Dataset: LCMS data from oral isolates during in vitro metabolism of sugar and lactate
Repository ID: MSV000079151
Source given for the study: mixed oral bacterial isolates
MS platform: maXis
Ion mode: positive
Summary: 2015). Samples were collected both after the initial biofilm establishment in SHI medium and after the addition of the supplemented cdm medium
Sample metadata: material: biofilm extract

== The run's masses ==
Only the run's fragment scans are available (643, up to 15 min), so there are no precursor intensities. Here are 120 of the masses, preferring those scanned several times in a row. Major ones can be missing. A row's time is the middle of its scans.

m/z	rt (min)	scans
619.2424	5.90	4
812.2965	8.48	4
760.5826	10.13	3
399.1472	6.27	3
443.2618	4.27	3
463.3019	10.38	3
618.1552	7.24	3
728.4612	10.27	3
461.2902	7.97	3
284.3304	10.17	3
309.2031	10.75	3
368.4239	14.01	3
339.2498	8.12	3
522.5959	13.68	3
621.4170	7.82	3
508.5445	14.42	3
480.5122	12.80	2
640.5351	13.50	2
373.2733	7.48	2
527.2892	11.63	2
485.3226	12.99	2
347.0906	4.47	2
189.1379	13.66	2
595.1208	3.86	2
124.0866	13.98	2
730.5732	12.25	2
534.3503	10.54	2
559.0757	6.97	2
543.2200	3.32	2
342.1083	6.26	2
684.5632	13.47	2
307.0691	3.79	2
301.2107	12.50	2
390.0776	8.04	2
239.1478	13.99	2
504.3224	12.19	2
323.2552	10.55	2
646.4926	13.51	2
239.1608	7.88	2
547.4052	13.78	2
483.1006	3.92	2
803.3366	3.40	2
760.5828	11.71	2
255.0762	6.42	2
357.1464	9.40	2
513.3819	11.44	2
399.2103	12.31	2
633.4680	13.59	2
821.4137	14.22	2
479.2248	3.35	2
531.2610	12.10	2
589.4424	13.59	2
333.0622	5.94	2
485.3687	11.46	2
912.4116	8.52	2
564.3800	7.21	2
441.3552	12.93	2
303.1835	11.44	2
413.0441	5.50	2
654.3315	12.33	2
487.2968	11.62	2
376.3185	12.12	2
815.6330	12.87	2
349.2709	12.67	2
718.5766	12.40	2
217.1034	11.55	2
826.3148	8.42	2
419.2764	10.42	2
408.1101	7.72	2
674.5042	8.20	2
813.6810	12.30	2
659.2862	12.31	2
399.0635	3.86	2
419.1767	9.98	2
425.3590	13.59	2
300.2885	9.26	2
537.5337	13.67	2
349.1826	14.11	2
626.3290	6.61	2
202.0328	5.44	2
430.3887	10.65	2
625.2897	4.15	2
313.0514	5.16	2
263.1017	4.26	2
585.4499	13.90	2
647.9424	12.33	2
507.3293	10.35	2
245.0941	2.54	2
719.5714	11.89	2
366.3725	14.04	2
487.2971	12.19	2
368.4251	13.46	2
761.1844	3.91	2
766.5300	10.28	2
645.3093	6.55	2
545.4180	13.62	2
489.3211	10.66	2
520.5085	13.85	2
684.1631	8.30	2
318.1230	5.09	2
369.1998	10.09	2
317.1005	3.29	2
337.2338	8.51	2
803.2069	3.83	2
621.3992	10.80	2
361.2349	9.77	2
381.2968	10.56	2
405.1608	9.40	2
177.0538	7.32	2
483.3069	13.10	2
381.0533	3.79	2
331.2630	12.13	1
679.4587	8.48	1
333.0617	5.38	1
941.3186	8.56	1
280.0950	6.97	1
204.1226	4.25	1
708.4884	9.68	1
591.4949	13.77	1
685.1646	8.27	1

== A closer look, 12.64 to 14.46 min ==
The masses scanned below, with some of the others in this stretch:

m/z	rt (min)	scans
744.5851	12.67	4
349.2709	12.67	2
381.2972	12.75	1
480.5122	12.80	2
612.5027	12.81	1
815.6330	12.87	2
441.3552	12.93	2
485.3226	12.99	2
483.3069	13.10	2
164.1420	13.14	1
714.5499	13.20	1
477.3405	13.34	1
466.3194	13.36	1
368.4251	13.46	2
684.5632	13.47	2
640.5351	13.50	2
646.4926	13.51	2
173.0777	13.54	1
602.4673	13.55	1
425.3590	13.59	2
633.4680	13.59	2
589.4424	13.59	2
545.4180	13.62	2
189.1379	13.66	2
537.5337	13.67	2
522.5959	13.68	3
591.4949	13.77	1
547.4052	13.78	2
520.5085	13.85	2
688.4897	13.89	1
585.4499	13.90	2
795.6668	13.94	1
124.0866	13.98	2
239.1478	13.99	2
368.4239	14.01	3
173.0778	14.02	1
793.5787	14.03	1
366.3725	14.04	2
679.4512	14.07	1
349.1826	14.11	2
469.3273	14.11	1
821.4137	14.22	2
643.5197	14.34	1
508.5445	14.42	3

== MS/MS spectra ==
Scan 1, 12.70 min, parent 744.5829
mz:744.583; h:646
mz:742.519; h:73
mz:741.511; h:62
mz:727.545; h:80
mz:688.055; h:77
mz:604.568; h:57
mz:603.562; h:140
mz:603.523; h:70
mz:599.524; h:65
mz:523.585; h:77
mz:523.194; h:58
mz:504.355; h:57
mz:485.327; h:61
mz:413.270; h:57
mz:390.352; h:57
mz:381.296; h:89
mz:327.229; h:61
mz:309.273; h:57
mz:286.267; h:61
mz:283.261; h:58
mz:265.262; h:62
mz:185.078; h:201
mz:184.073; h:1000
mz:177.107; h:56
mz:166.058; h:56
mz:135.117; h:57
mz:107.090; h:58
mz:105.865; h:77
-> Precursor loses C2H8NO4P to 603.562. By mass alone: 135.117 C10H15+. No confident formula. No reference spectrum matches.

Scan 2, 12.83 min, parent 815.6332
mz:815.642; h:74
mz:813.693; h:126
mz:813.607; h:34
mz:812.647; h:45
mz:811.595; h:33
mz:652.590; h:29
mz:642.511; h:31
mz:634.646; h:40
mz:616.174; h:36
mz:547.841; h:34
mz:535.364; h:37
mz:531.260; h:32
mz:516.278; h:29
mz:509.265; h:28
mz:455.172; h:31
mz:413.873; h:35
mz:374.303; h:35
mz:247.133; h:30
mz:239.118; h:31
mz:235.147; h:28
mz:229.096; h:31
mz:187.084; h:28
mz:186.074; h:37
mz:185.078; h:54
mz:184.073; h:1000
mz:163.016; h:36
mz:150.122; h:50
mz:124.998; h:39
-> Best ion formula, uncertain: C45H88N2O8P+.
Assigned peaks: 184.073 C5H15NO4P+

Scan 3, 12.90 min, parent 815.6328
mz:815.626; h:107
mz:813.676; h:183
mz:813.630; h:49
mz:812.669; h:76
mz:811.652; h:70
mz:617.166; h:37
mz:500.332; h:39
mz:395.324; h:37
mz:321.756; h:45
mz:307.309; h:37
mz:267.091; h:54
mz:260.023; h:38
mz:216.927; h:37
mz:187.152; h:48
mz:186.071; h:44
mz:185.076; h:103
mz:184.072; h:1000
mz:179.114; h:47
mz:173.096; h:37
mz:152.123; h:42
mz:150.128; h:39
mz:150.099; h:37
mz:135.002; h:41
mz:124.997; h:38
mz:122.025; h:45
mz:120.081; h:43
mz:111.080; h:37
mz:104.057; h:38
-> Best ion formula, uncertain: C45H88N2O8P+.
Assigned peaks: 120.081 C8H10N+; 122.025 C6H4NO2+; 135.002 C2H3N2O5+; 184.072 C5H15NO4P+; 815.626 C45H88N2O8P+ precursor

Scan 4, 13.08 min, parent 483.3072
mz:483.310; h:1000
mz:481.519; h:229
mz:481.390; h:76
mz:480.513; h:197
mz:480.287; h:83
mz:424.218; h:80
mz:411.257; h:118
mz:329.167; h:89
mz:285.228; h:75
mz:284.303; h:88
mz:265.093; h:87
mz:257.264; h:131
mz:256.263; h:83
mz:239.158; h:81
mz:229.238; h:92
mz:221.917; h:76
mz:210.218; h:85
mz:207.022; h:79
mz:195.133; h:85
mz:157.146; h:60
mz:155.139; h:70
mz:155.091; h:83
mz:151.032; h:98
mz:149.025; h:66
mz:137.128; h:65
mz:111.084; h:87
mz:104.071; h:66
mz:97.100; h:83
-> By mass alone: 104.071 C4H10NO2+, 97.100 C7H13+. No confident formula. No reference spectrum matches.

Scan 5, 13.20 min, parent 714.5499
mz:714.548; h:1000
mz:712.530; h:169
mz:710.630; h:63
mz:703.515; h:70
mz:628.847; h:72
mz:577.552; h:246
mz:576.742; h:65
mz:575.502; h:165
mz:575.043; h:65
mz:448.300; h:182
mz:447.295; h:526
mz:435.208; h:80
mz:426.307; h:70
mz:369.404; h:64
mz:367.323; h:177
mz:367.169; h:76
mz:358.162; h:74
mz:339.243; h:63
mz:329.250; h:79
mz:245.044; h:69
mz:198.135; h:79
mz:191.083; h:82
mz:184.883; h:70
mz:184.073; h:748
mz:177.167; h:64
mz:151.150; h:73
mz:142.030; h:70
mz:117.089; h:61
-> ether phosphatidylcholine; PC O-32:3; C40H76NO7P; [M+H]+.
Assigned peaks: 184.073 C5H15NO4P+; 329.250 C22H33O2+; 369.404 C25H53O+; 575.502 C37H67O4+ loss of C3H10NO3P; 714.548 C40H77NO7P+ precursor

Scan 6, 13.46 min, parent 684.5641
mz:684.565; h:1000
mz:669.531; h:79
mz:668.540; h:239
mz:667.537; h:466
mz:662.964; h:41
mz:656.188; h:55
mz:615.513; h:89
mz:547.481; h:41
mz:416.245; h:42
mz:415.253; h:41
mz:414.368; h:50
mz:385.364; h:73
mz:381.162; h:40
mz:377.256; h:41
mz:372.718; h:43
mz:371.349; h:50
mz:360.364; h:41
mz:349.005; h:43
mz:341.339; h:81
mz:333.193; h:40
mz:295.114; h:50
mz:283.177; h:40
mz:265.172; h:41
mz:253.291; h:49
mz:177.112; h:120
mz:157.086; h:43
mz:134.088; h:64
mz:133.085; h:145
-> Best ion formula, uncertain: C36H78NO10+. This spectrum alone may not be enough to confirm it. Confidence 0.64.
Structure candidates for C36H74O10 [M+NH4]+, most likely first: CCCCCCCCCCCCCCCCCCOCCOCCOCCOCCOCCOCCOCCOCCOCCO: 22%; something else: 78%
Assigned peaks: 157.086 C8H13O3+; 253.291 C18H37+; 341.339 C22H45O2+; 360.364 C25H46N+; 371.349 C23H47O3+; 415.253 C18H39O10+; 416.245 C17H38NO10+; 667.537 C36H75O10+ loss of NH3; 684.565 C36H78NO10+ precursor

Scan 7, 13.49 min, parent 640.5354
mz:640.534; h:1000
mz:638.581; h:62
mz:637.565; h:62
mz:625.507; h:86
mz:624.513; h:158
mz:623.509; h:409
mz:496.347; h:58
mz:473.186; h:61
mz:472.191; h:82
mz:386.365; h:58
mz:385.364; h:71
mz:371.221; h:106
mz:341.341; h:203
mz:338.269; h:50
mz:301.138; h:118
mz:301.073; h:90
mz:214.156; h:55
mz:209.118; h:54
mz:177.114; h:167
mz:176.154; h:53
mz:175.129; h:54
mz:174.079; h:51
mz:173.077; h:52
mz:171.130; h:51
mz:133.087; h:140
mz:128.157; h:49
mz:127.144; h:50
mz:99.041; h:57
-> Precursor loses NH3 to 623.509. No confident formula. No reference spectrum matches.

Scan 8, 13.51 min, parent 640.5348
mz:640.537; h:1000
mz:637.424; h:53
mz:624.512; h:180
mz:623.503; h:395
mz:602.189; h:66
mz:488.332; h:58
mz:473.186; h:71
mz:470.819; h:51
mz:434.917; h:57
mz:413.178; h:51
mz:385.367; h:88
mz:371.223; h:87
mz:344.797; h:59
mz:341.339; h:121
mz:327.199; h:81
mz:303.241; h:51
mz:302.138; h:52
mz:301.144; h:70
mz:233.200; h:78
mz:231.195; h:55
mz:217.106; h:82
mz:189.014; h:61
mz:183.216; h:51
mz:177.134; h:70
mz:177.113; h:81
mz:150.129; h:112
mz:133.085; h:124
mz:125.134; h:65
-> Precursor loses NH3 to 623.503. By mass alone: 150.129 C10H16N+. No confident formula. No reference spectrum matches.

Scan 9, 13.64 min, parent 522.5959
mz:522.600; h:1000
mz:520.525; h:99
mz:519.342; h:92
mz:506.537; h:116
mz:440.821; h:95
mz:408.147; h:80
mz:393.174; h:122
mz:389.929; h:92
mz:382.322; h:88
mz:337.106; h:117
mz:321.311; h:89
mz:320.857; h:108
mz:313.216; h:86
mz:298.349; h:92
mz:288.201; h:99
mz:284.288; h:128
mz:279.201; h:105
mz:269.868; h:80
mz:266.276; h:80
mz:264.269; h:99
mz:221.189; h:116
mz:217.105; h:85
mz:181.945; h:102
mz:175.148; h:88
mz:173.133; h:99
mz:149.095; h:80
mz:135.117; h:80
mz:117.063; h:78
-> Best ion formula, uncertain: C36H76N+. A better scan would help confirm this.

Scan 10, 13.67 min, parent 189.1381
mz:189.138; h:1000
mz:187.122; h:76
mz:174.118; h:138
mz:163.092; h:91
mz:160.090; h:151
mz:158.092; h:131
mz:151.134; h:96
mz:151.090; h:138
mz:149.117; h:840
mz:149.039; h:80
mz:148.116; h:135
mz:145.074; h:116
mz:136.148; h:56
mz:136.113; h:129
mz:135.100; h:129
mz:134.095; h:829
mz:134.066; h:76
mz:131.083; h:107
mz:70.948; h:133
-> Composition C12H17N2+; not identified further. A better scan would help confirm this.

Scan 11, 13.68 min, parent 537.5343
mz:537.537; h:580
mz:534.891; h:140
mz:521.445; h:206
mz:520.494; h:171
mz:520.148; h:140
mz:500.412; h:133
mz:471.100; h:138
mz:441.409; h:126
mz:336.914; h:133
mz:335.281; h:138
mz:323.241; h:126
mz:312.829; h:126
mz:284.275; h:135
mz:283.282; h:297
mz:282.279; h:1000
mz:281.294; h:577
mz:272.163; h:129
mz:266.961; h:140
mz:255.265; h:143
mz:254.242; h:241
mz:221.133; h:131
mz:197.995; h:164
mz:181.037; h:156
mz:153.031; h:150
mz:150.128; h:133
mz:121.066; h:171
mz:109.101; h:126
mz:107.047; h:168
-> By mass alone: 150.128 C10H16N+. Formula candidates: C34H69N2O2+ 0.08. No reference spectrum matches.

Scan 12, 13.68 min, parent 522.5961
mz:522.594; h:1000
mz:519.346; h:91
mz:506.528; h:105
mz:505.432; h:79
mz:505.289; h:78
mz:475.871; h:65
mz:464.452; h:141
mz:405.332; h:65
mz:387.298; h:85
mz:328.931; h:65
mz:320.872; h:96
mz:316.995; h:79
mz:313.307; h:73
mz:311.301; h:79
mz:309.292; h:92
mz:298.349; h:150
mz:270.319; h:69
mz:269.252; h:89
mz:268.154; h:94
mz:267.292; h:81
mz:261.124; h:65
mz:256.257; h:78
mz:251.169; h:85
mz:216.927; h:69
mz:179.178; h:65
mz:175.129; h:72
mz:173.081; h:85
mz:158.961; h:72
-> Best ion formula, uncertain: C36H76N+. A better scan would help confirm this.

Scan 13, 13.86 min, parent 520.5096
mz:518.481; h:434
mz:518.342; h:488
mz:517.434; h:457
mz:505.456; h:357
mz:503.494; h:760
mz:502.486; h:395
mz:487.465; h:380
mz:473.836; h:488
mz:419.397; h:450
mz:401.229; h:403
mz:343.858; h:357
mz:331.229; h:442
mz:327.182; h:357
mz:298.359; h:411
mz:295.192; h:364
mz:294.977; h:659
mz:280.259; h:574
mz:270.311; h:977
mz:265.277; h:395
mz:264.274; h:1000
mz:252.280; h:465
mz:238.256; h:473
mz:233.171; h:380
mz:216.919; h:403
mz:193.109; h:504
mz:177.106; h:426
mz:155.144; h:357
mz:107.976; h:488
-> Best ion formula, uncertain: C34H66NO2+. A better scan would help confirm this. Much of the strong signal is not assigned to this ion.

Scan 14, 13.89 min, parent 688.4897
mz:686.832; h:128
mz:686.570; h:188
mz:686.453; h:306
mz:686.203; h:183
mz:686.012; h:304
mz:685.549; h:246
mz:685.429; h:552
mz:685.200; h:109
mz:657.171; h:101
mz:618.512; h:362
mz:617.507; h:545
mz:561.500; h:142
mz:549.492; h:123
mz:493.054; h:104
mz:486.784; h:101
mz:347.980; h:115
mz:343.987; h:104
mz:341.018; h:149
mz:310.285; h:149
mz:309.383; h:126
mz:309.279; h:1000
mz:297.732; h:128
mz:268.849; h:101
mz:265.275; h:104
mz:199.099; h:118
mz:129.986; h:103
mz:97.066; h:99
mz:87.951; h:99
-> By mass alone: 97.066 C6H9O+. No confident formula. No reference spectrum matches.

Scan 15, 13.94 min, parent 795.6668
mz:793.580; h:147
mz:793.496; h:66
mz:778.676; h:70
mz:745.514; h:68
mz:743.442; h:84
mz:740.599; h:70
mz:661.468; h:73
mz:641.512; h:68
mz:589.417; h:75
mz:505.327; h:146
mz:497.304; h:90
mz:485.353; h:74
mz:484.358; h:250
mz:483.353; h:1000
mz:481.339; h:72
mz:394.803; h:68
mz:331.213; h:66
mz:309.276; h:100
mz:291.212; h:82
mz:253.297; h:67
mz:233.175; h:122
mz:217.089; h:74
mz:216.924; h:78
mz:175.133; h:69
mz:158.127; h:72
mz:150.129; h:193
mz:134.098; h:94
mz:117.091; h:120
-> By mass alone: 158.127 C7H16N3O+, 150.129 C10H16N+. No confident formula. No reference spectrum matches.

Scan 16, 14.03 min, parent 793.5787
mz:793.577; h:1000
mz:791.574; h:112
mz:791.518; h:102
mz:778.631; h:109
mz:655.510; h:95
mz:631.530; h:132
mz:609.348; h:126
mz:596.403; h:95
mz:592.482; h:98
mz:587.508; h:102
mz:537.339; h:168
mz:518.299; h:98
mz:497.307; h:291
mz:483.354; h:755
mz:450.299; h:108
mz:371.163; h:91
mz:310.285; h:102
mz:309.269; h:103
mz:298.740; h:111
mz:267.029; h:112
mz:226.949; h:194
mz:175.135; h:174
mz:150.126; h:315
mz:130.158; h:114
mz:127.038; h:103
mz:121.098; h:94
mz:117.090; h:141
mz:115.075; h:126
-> Best ion formula, uncertain: C46H82O8P+. This ion alone may not settle the call. Confidence 0.68.
Assigned peaks: 115.075 C6H11O2+; 117.090 C6H13O2+; 127.038 C6H7O3+; 483.354 C28H52O4P+; 609.348 C33H54O8P+ loss of C13H28; 793.577 C46H82O8P+ precursor

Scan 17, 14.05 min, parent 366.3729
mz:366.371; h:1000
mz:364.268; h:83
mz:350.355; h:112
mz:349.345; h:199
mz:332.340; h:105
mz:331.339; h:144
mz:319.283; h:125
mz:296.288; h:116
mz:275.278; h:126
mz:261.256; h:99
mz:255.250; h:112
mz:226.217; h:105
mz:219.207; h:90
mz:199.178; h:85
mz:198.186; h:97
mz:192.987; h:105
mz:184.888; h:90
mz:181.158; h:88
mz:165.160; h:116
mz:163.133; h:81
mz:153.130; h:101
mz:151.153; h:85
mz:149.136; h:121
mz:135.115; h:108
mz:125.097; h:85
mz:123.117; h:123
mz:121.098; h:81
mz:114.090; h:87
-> Composition C24H48NO+; not identified further. A better scan would help confirm this.

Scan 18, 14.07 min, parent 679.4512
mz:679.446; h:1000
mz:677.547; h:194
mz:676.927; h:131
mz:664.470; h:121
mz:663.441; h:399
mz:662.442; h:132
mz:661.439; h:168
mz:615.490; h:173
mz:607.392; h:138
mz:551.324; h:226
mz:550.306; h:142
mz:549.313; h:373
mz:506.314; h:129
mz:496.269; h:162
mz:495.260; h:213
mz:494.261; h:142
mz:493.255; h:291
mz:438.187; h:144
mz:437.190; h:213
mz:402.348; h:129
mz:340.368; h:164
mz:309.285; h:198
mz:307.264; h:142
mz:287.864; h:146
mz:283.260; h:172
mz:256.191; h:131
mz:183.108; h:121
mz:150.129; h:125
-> Level 4: C37H55FN8O3 | [M+H]+.
Assigned peaks: 309.285 C12H34FN8+; 340.368 C21H46N3+; 493.255 C28H34FN4O3+ loss of C9H22N4; 495.260 C25H32FN8O2+ loss of C12H24O; 496.269 C27H35FN5O3+ loss of C10H21N3; 549.313 C29H38FN8O2+ loss of C8H18O; 607.392 C33H48FN8O2+ loss of C4H8O; 661.439 C37H54FN8O2+ loss of H2O; 679.446 C37H56FN8O3+ precursor

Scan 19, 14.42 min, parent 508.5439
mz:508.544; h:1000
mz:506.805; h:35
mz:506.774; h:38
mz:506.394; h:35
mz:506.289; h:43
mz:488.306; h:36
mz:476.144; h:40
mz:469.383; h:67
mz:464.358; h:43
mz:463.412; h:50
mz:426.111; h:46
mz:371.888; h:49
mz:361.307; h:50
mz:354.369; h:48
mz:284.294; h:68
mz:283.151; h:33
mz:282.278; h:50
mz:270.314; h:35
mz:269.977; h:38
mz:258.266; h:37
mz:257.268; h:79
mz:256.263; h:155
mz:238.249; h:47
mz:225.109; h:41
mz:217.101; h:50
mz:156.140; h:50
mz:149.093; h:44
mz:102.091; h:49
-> Formula candidates: C34H70NO+ 0.31. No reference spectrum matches.

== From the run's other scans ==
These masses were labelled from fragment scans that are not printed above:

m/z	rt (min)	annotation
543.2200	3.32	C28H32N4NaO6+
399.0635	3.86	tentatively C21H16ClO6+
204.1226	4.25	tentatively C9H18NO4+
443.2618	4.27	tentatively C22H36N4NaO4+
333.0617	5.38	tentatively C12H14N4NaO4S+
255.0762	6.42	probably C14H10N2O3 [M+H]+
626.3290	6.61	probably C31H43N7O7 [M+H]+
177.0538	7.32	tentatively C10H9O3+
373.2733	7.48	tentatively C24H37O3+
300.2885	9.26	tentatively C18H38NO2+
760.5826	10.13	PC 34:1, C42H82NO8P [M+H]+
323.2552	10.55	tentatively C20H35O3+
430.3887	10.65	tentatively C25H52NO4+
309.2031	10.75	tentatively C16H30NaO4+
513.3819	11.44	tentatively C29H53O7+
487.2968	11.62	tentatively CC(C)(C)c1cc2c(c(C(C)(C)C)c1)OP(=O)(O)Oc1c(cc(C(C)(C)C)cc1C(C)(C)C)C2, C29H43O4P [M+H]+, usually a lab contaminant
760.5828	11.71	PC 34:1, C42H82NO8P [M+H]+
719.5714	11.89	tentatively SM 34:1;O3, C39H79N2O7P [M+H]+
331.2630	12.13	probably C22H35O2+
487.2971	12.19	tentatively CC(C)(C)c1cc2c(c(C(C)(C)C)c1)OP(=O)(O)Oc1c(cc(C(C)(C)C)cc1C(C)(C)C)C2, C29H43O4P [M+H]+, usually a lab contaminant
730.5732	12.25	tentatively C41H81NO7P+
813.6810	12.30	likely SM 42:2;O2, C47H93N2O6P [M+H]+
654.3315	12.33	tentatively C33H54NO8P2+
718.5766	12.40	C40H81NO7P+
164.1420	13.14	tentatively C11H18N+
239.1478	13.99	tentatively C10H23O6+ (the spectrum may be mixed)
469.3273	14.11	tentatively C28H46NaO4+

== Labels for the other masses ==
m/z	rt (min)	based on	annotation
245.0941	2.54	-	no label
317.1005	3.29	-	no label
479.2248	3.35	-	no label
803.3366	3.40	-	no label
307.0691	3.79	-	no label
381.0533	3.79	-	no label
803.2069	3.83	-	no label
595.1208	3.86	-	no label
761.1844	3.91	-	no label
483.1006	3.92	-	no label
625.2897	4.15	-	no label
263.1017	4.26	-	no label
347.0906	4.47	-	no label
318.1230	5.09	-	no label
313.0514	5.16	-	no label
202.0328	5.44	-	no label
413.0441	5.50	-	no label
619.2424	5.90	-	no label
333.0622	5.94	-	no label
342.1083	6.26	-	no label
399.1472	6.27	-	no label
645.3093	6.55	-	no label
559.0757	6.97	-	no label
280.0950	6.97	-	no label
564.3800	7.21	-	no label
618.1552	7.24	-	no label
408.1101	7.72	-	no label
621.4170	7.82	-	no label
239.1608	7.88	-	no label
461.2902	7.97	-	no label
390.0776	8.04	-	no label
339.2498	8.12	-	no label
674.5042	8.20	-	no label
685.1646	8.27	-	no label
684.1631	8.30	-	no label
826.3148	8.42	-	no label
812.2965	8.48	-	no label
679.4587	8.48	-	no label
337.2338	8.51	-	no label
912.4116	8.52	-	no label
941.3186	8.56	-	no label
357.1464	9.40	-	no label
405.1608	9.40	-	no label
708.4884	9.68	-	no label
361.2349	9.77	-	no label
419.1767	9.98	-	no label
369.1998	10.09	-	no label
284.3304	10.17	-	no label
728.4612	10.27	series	probably a PEG-type polymer or detergent, in a series with steps of C2H4O
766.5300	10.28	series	probably a PEG-type polymer or detergent, in a series with steps of C2H4O
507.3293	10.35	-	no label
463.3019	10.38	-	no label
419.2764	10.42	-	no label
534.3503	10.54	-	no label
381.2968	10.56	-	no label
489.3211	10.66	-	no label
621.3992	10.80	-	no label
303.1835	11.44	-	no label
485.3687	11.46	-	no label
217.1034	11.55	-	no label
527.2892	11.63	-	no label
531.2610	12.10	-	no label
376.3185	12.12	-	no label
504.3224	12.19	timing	probably [M+NH4]+ of the molecule that gives 487.2971 (C29H43O4P), usually a lab contaminant
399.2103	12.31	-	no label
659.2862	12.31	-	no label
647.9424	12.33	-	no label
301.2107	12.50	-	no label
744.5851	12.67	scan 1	no label
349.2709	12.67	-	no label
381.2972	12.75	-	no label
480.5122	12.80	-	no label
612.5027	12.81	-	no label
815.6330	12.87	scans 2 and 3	tentatively C45H88N2O8P+
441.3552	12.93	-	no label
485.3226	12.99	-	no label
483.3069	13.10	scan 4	no label
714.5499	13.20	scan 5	PC O-32:3, C40H76NO7P [M+H]+
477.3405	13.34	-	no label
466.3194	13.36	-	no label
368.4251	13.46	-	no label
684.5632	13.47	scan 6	tentatively C36H78NO10+
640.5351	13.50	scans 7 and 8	no label
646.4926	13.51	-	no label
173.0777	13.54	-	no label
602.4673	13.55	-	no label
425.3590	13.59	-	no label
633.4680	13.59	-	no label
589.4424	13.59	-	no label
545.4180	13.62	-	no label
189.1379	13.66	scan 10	probably C12H17N2+
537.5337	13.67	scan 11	no label
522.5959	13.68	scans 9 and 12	tentatively C36H76N+
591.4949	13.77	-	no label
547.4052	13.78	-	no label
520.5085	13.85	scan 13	tentatively C34H66NO2+ (the spectrum may be mixed)
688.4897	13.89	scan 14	no label
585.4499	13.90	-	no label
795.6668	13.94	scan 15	no label
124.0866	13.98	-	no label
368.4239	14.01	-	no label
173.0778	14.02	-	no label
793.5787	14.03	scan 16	tentatively C46H82O8P+
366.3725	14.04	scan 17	probably C24H48NO+
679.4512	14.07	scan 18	probably C37H55FN8O3 [M+H]+
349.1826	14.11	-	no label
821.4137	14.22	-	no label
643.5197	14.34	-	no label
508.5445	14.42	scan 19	no label

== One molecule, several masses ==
- At 12.19 min, 2 masses probably come from one molecule, tentatively CC(C)(C)c1cc2c(c(C(C)(C)C)c1)OP(=O)(O)Oc1c(cc(C(C)(C)C)cc1C(C)(C)C)C2 (C29H43O4P), usually a lab contaminant: 487.2971 [M+H]+ and 504.3224 [M+NH4]+.